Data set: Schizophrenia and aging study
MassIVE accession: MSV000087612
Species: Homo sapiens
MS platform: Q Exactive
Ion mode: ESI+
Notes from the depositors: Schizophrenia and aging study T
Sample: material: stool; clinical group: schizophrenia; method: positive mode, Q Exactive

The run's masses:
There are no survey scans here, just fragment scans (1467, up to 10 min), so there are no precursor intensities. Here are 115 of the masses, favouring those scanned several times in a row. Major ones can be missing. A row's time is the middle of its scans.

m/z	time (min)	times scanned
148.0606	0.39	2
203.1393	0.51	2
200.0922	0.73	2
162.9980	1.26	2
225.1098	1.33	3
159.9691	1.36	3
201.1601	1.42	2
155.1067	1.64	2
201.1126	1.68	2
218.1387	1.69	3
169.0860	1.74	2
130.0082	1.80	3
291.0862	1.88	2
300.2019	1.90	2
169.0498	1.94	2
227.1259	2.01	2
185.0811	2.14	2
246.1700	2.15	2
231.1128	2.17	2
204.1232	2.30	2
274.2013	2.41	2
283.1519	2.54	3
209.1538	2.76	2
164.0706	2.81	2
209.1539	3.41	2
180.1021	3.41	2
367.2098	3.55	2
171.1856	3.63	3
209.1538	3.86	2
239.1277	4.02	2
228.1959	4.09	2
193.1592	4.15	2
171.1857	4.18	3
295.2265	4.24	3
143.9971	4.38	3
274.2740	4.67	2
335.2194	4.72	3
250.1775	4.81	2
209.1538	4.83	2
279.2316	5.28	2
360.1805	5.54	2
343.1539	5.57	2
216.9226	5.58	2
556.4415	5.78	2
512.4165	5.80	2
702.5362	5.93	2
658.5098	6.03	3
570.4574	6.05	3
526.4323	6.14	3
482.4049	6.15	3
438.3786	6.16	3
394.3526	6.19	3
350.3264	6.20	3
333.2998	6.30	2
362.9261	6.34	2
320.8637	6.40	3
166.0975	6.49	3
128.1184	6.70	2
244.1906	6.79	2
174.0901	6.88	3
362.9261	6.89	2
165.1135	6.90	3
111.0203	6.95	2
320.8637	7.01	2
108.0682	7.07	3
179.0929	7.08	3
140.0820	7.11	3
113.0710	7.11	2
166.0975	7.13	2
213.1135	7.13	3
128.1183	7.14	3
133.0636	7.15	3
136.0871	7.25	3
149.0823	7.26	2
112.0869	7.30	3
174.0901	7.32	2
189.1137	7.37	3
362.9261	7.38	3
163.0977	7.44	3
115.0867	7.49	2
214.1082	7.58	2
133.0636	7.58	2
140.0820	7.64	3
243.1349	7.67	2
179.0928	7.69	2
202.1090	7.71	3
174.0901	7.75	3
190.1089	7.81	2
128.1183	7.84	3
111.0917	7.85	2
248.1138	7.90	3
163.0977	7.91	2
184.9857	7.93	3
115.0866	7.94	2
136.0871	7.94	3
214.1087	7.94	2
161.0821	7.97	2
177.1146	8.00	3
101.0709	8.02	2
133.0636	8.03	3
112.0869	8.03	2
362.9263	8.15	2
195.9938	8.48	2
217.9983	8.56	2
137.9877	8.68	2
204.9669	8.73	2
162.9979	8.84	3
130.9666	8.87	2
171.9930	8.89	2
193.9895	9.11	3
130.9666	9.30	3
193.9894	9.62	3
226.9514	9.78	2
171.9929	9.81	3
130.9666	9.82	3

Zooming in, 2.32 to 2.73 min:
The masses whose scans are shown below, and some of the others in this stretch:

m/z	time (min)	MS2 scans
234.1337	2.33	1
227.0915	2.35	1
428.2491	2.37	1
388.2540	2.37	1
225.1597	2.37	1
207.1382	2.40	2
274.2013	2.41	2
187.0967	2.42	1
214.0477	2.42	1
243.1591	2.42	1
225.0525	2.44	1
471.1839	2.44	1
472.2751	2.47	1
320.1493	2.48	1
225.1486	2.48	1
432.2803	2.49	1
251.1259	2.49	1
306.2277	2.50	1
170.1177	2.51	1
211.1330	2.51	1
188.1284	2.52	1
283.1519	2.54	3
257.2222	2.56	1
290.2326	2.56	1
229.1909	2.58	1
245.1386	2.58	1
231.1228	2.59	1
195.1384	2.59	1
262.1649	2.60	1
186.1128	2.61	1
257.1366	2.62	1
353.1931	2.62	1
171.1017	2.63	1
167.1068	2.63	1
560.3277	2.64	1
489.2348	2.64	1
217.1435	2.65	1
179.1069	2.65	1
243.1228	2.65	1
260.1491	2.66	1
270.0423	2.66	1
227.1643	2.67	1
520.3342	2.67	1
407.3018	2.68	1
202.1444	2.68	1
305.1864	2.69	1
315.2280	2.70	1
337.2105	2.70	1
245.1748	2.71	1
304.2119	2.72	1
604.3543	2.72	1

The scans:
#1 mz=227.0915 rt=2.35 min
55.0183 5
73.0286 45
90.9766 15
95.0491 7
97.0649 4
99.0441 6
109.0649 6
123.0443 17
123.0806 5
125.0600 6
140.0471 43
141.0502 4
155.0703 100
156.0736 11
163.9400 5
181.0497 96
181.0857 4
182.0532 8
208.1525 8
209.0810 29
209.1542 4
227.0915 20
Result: Ion C11H15O5+, likely [M+H]+ of C11H14O5; structure open. (p = 0.99). Class: Organooxygen compounds.
Chance of each structure for C11H14O5 [M+H]+:
- 44% COc1cc(C(=O)CCO)cc(OC)c1O
- 3% COc1cc(C(=O)CCO)cc(CO)c1O
- 53% something else
Annotated peaks:
- 55.0183 = C3H3O+
- 73.0286 = C3H5O2+
- 95.0491 = C6H7O+
- 97.0649 = C6H9O+
- 99.0441 = C5H7O2+
- 109.0649 = C7H9O+
- 123.0443 = C7H7O2+
- 123.0806 = C8H11O+
- 125.0600 = C7H9O2+
- 140.0471 = C7H8O3+•
- 155.0703 = C8H11O3+
- 181.0497 = C9H9O4+
- 209.0810 = C11H13O4+
- 227.0915 = C11H15O5+ (precursor)

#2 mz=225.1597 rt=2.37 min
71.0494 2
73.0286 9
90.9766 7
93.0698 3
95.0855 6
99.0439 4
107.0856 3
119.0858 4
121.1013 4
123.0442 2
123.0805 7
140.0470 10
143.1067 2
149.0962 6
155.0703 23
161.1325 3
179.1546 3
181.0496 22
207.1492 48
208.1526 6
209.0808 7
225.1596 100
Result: Ion C12H21N2O2+, likely [M+H]+ of C12H20N2O2; structure open.

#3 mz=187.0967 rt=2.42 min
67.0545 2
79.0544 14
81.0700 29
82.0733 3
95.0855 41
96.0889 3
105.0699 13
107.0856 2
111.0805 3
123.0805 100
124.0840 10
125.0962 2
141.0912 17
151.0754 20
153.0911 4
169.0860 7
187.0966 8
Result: The ion is C9H15O4+. (p = 1.00).
Annotated peaks:
- 79.0544 = C6H7+
- 81.0700 = C6H9+
- 95.0855 = C7H11+
- 105.0699 = C8H9+
- 123.0805 = C8H11O+
- 141.0912 = C8H13O2+
- 151.0754 = C9H11O2+
- 169.0860 = C9H13O3+
- 187.0966 = C9H15O4+ (precursor)

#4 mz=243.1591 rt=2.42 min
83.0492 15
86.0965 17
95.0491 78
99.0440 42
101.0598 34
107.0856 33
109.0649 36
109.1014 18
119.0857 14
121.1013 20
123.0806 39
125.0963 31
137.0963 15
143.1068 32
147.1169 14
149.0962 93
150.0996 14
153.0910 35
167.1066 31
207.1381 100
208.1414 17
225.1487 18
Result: Formula C13H22O4 ([M+H]+), rings plus double bonds: 3. No structure assigned.
Annotated peaks:
- 83.0492 = C5H7O+
- 95.0491 = C6H7O+
- 99.0440 = C5H7O2+
- 101.0598 = C5H9O2+
- 107.0856 = C8H11+
- 109.0649 = C7H9O+
- 109.1014 = C8H13+
- 119.0857 = C9H11+
- 121.1013 = C9H13+
- 123.0806 = C8H11O+
- 125.0963 = C8H13O+
- 137.0963 = C9H13O+
- 143.1068 = C8H15O2+
- 147.1169 = C11H15+
- 149.0962 = C10H13O+
- 153.0910 = C9H13O2+
- 167.1066 = C10H15O2+
- 207.1381 = C13H19O2+
- 225.1487 = C13H21O3+

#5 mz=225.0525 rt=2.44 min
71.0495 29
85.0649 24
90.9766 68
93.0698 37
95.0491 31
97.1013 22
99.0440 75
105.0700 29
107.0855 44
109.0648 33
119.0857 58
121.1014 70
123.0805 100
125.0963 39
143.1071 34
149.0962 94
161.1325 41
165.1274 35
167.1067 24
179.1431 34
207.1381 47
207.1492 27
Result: Ion C9H14KO4+, likely [M+K]+ of C9H14O4; structure open. (p = 0.81).
Annotated peaks:
- 71.0495 = C4H7O+
- 85.0649 = C5H9O+
- 93.0698 = C7H9+
- 95.0491 = C6H7O+
- 97.1013 = C7H13+
- 99.0440 = C5H7O2+
- 105.0700 = C8H9+
- 107.0855 = C8H11+
- 109.0648 = C7H9O+
- 123.0805 = C8H11O+
- 125.0963 = C8H13O+

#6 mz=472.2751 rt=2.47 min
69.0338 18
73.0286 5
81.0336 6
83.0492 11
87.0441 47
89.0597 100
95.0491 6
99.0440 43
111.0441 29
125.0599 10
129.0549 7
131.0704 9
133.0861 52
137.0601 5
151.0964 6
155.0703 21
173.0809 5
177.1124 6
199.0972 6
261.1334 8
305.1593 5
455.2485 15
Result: Ion C20H42NO11+, likely [M+NH4]+ of C20H38O11; structure open. (p = 0.97).
Chance of each structure for C20H38O11 [M+NH4]+:
- 12% OCCOCCOCCOCCOC1COC2C(OCCOCCOCCO)COC12 (in silico)
- 3% OCCOCCOCCOCCOC=COC=COCCOCCOCCOCCO (in silico)
- 85% something else
Annotated peaks:
- 69.0338 = C4H5O+
- 73.0286 = C3H5O2+
- 81.0336 = C5H5O+
- 83.0492 = C5H7O+
- 87.0441 = C4H7O2+
- 89.0597 = C4H9O2+
- 95.0491 = C6H7O+
- 99.0440 = C5H7O2+
- 111.0441 = C6H7O2+
- 125.0599 = C7H9O2+
- 129.0549 = C6H9O3+
- 131.0704 = C6H11O3+
- 133.0861 = C6H13O3+
- 137.0601 = C8H9O2+
- 151.0964 = C6H15O4+
- 155.0703 = C8H11O3+
- 173.0809 = C8H13O4+
- 177.1124 = C8H17O4+
- 199.0972 = C10H15O4+
- 455.2485 = C20H39O11+

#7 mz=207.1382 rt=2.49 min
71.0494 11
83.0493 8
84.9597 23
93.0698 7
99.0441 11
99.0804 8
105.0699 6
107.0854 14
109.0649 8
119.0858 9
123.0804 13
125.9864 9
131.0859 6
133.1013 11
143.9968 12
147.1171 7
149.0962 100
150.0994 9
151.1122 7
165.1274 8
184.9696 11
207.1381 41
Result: Appears at about the same time as scan 4, and together they fit one molecule, C13H22O4, as [M+H]+ there and [M+H-2H2O]+ here. The ion is then C13H19O2+.
Annotated peaks:
- 71.0494 = C4H7O+
- 83.0493 = C5H7O+
- 93.0698 = C7H9+
- 99.0441 = C5H7O2+
- 99.0804 = C6H11O+
- 105.0699 = C8H9+
- 107.0854 = C8H11+
- 109.0649 = C7H9O+
- 119.0858 = C9H11+
- 123.0804 = C8H11O+
- 131.0859 = C10H11+
- 133.1013 = C10H13+
- 147.1171 = C11H15+
- 149.0962 = C10H13O+
- 151.1122 = C10H15O+
- 165.1274 = C11H17O+
- 207.1381 = C13H19O2+ (precursor)

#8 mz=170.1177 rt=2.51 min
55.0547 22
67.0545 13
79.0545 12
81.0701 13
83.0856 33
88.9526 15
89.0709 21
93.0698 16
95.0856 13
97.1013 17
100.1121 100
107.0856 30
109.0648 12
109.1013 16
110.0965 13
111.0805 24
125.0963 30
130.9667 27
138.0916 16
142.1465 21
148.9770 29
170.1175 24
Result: The ion is C9H16NO2+. (p = 1.00).
Annotated peaks:
- 55.0547 = C4H7+
- 67.0545 = C5H7+
- 79.0545 = C6H7+
- 81.0701 = C6H9+
- 83.0856 = C6H11+
- 93.0698 = C7H9+
- 95.0856 = C7H11+
- 97.1013 = C7H13+
- 100.1121 = C6H14N+
- 107.0856 = C8H11+
- 109.0648 = C7H9O+
- 109.1013 = C8H13+
- 110.0965 = C7H12N+
- 111.0805 = C7H11O+
- 125.0963 = C8H13O+
- 138.0916 = C8H12NO+
- 170.1175 = C9H16NO2+ (precursor)

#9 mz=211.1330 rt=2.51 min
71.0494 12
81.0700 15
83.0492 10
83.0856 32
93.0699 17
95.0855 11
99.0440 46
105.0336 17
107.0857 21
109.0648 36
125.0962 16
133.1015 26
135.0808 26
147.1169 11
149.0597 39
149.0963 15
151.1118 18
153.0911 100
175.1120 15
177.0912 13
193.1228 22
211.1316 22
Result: The ion is C12H19O3+. (p = 1.00).
Annotated peaks:
- 71.0494 = C4H7O+
- 81.0700 = C6H9+
- 83.0492 = C5H7O+
- 83.0856 = C6H11+
- 93.0699 = C7H9+
- 95.0855 = C7H11+
- 99.0440 = C5H7O2+
- 105.0336 = C7H5O+
- 107.0857 = C8H11+
- 109.0648 = C7H9O+
- 125.0962 = C8H13O+
- 133.1015 = C10H13+
- 135.0808 = C9H11O+
- 147.1169 = C11H15+
- 149.0597 = C9H9O2+
- 149.0963 = C10H13O+
- 151.1118 = C10H15O+
- 153.0911 = C9H13O2+
- 175.1120 = C12H15O+
- 177.0912 = C11H13O2+
- 193.1228 = C12H17O2+
- 211.1316 = C12H19O3+ (precursor)

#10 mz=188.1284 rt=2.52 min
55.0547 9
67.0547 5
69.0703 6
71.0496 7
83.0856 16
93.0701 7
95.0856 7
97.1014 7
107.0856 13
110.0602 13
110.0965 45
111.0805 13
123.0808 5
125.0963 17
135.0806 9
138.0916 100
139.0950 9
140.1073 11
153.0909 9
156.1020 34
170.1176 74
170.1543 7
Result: Ion C9H18NO3+, likely [M+H]+ of C9H17NO3; structure open. (p = 0.96).
Annotated peaks:
- 55.0547 = C4H7+
- 67.0547 = C5H7+
- 69.0703 = C5H9+
- 71.0496 = C4H7O+
- 83.0856 = C6H11+
- 93.0701 = C7H9+
- 95.0856 = C7H11+
- 97.1014 = C7H13+
- 107.0856 = C8H11+
- 110.0602 = C6H8NO+
- 110.0965 = C7H12N+
- 111.0805 = C7H11O+
- 123.0808 = C8H11O+
- 125.0963 = C8H13O+
- 135.0806 = C9H11O+
- 138.0916 = C8H12NO+
- 140.1073 = C8H14NO+
- 153.0909 = C9H13O2+
- 156.1020 = C8H14NO2+
- 170.1176 = C9H16NO2+

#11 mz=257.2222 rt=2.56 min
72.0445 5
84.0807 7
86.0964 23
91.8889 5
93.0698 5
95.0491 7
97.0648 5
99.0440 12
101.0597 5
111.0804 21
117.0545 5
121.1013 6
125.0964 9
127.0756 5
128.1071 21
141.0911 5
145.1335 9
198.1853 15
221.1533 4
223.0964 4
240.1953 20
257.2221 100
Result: Best ion formula, uncertain: C14H29N2O2+. (p = 0.61).
Annotated peaks:
- 72.0445 = C3H6NO+
- 84.0807 = C5H10N+
- 86.0964 = C5H12N+
- 93.0698 = C7H9+
- 95.0491 = C6H7O+
- 97.0648 = C6H9O+
- 99.0440 = C5H7O2+
- 101.0597 = C5H9O2+
- 111.0804 = C7H11O+
- 121.1013 = C9H13+
- 125.0964 = C8H13O+
- 127.0756 = C7H11O2+
- 128.1071 = C7H14NO+
- 141.0911 = C8H13O2+
- 145.1335 = C7H17N2O+
- 198.1853 = C12H24NO+
- 240.1953 = C14H26NO2+
- 257.2221 = C14H29N2O2+ (precursor)

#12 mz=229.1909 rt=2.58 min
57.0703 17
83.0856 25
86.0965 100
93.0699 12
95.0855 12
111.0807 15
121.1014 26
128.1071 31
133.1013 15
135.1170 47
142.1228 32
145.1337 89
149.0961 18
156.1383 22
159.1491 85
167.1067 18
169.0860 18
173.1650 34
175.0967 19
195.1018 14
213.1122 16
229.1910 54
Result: Ion C12H25N2O2+, likely [M+H]+ of C12H24N2O2; structure open. (p = 0.74).
Chance of each structure for C12H24N2O2 [M+H]+:
- 11% CCCCC(=O)NCCCCCNC(C)=O (in silico)
- 5% CC(=O)NCCCCCNC(=O)CC(C)C (in silico)
- 5% 2-methyl-N-[5-(propanoylamino)pentyl]propanamide, CCC(=O)NCCCCCNC(=O)C(C)C
- 4% N-[5-(propanoylamino)pentyl]butanamide, CCCC(=O)NCCCCCNC(=O)CC
- 75% something else
Annotated peaks:
- 57.0703 = C4H9+
- 83.0856 = C6H11+
- 86.0965 = C5H12N+
- 93.0699 = C7H9+
- 95.0855 = C7H11+
- 111.0807 = C7H11O+
- 121.1014 = C9H13+
- 128.1071 = C7H14NO+
- 133.1013 = C10H13+
- 135.1170 = C10H15+
- 142.1228 = C8H16NO+
- 145.1337 = C7H17N2O+
- 156.1383 = C9H18NO+
- 159.1491 = C8H19N2O+
- 173.1650 = C9H21N2O+
- 229.1910 = C12H25N2O2+ (precursor)

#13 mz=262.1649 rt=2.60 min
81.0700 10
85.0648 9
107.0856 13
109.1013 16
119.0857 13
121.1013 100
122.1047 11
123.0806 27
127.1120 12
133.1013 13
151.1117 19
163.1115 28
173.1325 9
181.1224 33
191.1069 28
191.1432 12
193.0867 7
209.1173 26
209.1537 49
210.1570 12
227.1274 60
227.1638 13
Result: Ion C12H24NO5+, likely [M+NH4]+ of C12H20O5; structure open. (p = 0.98).
Annotated peaks:
- 81.0700 = C6H9+
- 85.0648 = C5H9O+
- 107.0856 = C8H11+
- 109.1013 = C8H13+
- 119.0857 = C9H11+
- 121.1013 = C9H13+
- 123.0806 = C8H11O+
- 127.1120 = C8H15O+
- 133.1013 = C10H13+
- 151.1117 = C10H15O+
- 163.1115 = C11H15O+
- 181.1224 = C11H17O2+
- 191.1069 = C12H15O2+
- 209.1173 = C12H17O3+
- 227.1274 = C12H19O4+

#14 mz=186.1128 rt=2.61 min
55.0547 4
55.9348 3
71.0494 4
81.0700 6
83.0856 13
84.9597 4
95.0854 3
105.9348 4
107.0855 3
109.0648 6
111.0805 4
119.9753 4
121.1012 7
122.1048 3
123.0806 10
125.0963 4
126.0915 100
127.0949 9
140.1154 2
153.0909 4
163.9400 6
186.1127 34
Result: The ion is C9H16NO3+. (p = 0.99).
Annotated peaks:
- 55.0547 = C4H7+
- 81.0700 = C6H9+
- 83.0856 = C6H11+
- 109.0648 = C7H9O+
- 111.0805 = C7H11O+
- 123.0806 = C8H11O+
- 126.0915 = C7H12NO+
- 186.1127 = C9H16NO3+ (precursor)

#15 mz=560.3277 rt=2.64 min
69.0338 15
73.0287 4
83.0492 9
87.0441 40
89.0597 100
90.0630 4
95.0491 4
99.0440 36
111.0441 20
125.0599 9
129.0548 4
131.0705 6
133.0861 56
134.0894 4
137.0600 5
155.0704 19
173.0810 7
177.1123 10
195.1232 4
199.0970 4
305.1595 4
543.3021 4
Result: Ion C24H50NO13+, likely [M+NH4]+ of C24H46O13; structure open. (p = 0.98).
Annotated peaks:
- 69.0338 = C4H5O+
- 73.0287 = C3H5O2+
- 83.0492 = C5H7O+
- 87.0441 = C4H7O2+
- 89.0597 = C4H9O2+
- 95.0491 = C6H7O+
- 99.0440 = C5H7O2+
- 111.0441 = C6H7O2+
- 125.0599 = C7H9O2+
- 129.0548 = C6H9O3+
- 131.0705 = C6H11O3+
- 133.0861 = C6H13O3+
- 137.0600 = C8H9O2+
- 155.0704 = C8H11O3+
- 173.0810 = C8H13O4+
- 177.1123 = C8H17O4+
- 195.1232 = C8H19O5+
- 305.1595 = C14H25O7+
- 543.3021 = C24H47O13+

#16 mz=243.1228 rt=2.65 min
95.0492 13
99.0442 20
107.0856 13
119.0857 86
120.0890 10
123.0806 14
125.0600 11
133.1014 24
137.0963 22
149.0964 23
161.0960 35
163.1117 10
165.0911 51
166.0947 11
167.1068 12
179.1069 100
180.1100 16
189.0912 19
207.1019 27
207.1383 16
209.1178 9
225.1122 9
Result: The ion is C12H19O5+. (p = 1.00).
Annotated peaks:
- 95.0492 = C6H7O+
- 99.0442 = C5H7O2+
- 107.0856 = C8H11+
- 119.0857 = C9H11+
- 123.0806 = C8H11O+
- 125.0600 = C7H9O2+
- 133.1014 = C10H13+
- 137.0963 = C9H13O+
- 149.0964 = C10H13O+
- 161.0960 = C11H13O+
- 163.1117 = C11H15O+
- 165.0911 = C10H13O2+
- 167.1068 = C10H15O2+
- 179.1069 = C11H15O2+
- 189.0912 = C12H13O2+
- 207.1019 = C12H15O3+
- 225.1122 = C12H17O4+

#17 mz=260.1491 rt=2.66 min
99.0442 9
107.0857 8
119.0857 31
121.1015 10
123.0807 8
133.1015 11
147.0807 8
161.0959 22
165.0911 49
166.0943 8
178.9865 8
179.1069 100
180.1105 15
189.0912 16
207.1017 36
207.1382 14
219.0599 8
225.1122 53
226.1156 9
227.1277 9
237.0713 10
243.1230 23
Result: Ion C12H22NO5+, likely [M+NH4]+ of C12H18O5; structure open. (p = 0.96).
Annotated peaks:
- 99.0442 = C5H7O2+
- 107.0857 = C8H11+
- 119.0857 = C9H11+
- 121.1015 = C9H13+
- 123.0807 = C8H11O+
- 133.1015 = C10H13+
- 147.0807 = C10H11O+
- 161.0959 = C11H13O+
- 165.0911 = C10H13O2+
- 179.1069 = C11H15O2+
- 189.0912 = C12H13O2+
- 207.1017 = C12H15O3+
- 225.1122 = C12H17O4+
- 243.1230 = C12H19O5+

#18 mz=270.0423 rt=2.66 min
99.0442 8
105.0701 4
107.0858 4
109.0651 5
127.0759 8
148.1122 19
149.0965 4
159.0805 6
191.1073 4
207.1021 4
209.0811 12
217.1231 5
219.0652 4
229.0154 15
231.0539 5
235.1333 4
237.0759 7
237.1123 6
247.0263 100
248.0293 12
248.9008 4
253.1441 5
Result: Small ions: 127.0759 C7H11O2+, 109.0651 C7H9O+, 99.0442 C5H7O2+. No formula scored well. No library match.

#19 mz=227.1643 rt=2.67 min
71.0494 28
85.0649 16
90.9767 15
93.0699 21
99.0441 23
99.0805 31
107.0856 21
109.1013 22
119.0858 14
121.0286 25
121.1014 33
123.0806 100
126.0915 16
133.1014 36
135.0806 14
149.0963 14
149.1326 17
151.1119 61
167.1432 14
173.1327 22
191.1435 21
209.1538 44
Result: Ion C13H23O3+, likely [M+H]+ of C13H22O3; structure open. (p = 0.95).
Annotated peaks:
- 71.0494 = C4H7O+
- 85.0649 = C5H9O+
- 93.0699 = C7H9+
- 99.0441 = C5H7O2+
- 99.0805 = C6H11O+
- 107.0856 = C8H11+
- 109.1013 = C8H13+
- 119.0858 = C9H11+
- 121.1014 = C9H13+
- 123.0806 = C8H11O+
- 133.1014 = C10H13+
- 149.0963 = C10H13O+
- 149.1326 = C11H17+
- 151.1119 = C10H15O+
- 167.1432 = C11H19O+
- 173.1327 = C13H17+
- 191.1435 = C13H19O+
- 209.1538 = C13H21O2+

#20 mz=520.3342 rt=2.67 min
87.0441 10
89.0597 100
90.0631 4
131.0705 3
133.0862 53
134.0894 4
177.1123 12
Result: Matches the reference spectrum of undecaethylene glycol. Formula C22H46O12, ion [M+NH4]+, structure OCCOCCOCCOCCOCCOCCOCCOCCOCCOCCOCCO. Stereochemistry is not determined.
Annotated peaks:
- 87.0441 = C4H7O2+
- 89.0597 = C4H9O2+
- 131.0705 = C6H11O3+
- 133.0862 = C6H13O3+
- 177.1123 = C8H17O4+

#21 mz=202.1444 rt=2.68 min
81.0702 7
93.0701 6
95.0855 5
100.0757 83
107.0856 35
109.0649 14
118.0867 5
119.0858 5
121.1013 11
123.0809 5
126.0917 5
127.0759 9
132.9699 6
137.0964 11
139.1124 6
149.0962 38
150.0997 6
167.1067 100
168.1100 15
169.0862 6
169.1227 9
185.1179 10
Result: The ion is C10H20NO3+. (p = 0.99).
Annotated peaks:
- 81.0702 = C6H9+
- 93.0701 = C7H9+
- 95.0855 = C7H11+
- 107.0856 = C8H11+
- 109.0649 = C7H9O+
- 119.0858 = C9H11+
- 121.1013 = C9H13+
- 123.0809 = C8H11O+
- 127.0759 = C7H11O2+
- 137.0964 = C9H13O+
- 139.1124 = C9H15O+
- 149.0962 = C10H13O+
- 167.1067 = C10H15O2+
- 185.1179 = C10H17O3+

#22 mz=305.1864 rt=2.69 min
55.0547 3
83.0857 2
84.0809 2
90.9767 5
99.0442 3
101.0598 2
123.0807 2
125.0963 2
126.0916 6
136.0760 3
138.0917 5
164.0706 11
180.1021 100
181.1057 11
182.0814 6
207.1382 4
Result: Small ions: 126.0916 C7H12NO+. Formula candidates: C17H25N2O3+, score 0.36. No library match.

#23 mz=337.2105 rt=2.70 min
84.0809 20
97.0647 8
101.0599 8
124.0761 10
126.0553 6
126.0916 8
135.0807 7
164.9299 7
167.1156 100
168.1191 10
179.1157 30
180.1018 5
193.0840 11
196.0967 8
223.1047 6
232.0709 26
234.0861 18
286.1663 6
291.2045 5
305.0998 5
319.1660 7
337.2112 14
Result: Best ion formula, uncertain: C16H30N2NaO4+. This ion alone may not settle the call. (p = 0.75).
Annotated peaks:
- 84.0809 = C5H10N+
- 97.0647 = C6H9O+
- 101.0599 = C5H9O2+
- 124.0761 = C7H10NO+
- 126.0553 = C6H8NO2+
- 126.0916 = C7H12NO+
- 135.0807 = C9H11O+
- 167.1156 = C7H16N2NaO+
- 179.1157 = C8H16N2NaO+
- 180.1018 = C10H14NO2+
- 193.0840 = C9H14NaO3+
- 196.0967 = C10H14NO3+
- 223.1047 = C9H16N2NaO3+
- 291.2045 = C15H28N2NaO2+
- 337.2112 = C16H30N2NaO4+ (precursor)

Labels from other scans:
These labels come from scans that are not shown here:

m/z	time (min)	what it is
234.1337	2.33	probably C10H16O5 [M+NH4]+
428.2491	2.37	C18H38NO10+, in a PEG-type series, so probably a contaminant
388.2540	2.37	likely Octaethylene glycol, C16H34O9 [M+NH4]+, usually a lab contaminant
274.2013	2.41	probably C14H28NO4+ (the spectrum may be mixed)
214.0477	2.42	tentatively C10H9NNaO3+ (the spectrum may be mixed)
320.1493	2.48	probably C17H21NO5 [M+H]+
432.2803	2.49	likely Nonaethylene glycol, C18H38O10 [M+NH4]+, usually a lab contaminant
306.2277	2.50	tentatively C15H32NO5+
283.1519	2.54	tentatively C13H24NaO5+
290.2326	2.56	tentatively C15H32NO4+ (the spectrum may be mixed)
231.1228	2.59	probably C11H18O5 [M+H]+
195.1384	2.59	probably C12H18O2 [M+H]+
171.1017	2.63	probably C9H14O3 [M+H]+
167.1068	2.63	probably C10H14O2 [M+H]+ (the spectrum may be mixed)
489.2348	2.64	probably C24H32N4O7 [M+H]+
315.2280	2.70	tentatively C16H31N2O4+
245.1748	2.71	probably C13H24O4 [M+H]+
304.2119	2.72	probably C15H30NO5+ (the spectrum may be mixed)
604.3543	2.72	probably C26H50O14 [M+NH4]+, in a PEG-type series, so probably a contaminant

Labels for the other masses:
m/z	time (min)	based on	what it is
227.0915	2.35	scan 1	probably C11H14O5 [M+H]+
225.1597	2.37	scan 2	probably C12H20N2O2 [M+H]+
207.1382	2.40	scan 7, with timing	probably [M+H-2H2O]+ of the molecule that gives 243.1591 (C13H22O4)
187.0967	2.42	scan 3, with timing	probably [M+H]+ of the molecule that gives 225.0525 (C9H14O4)
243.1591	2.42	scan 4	probably C13H22O4 [M+H]+
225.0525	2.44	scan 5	probably C9H14O4 [M+K]+
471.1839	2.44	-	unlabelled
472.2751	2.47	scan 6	probably C20H38O11 [M+NH4]+, in a PEG-type series, so probably a contaminant
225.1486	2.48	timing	probably [M+H-H2O]+ of the molecule that gives 243.1591 (C13H22O4)
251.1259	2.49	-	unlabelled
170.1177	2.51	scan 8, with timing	probably [M+H-H2O]+ of the molecule that gives 188.1284 (C9H17NO3)
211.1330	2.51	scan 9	C12H19O3+
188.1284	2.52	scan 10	probably C9H17NO3 [M+H]+
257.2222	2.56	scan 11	tentatively C14H29N2O2+
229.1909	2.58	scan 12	probably C12H24N2O2 [M+H]+
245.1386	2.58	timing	probably [M+H]+ of the molecule that gives 262.1649 (C12H20O5)
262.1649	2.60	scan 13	probably C12H20O5 [M+NH4]+
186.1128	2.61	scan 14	C9H16NO3+
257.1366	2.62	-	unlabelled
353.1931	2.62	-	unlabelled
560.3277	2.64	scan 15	probably C24H46O13 [M+NH4]+, in a PEG-type series, so probably a contaminant
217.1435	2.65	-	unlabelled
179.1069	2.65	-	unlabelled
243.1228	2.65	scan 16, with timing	probably [M+H]+ of the molecule that gives 260.1491 (C12H18O5)
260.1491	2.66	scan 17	probably C12H18O5 [M+NH4]+
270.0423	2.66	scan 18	unlabelled
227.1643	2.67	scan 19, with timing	probably [M+H-H2O]+ of the molecule that gives 245.1748 (C13H24O4)
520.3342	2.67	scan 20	putatively undecaethylene glycol, C22H46O12 [M+NH4]+, usually a lab contaminant
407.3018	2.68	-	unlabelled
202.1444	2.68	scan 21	C10H20NO3+
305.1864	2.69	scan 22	unlabelled
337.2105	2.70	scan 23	tentatively C16H30N2NaO4+

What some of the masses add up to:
- At 2.42 min, 3 masses probably come from one molecule, C13H22O4: 243.1591 [M+H]+, 225.1486 [M+H-H2O]+ and 207.1382 [M+H-2H2O]+.
- At 2.44 min, 2 masses probably come from one molecule, C9H14O4: 225.0525 [M+K]+ and 187.0967 [M+H]+.
- At 2.52 min, 2 masses probably come from one molecule, C9H17NO3: 188.1284 [M+H]+ and 170.1177 [M+H-H2O]+.
- At 2.60 min, 2 masses probably come from one molecule, C12H20O5: 262.1649 [M+NH4]+ and 245.1386 [M+H]+.
- At 2.66 min, 2 masses probably come from one molecule, C12H18O5: 260.1491 [M+NH4]+ and 243.1228 [M+H]+.
- At 2.71 min, 2 masses probably come from one molecule, C13H24O4: 245.1748 [M+H]+ and 227.1643 [M+H-H2O]+.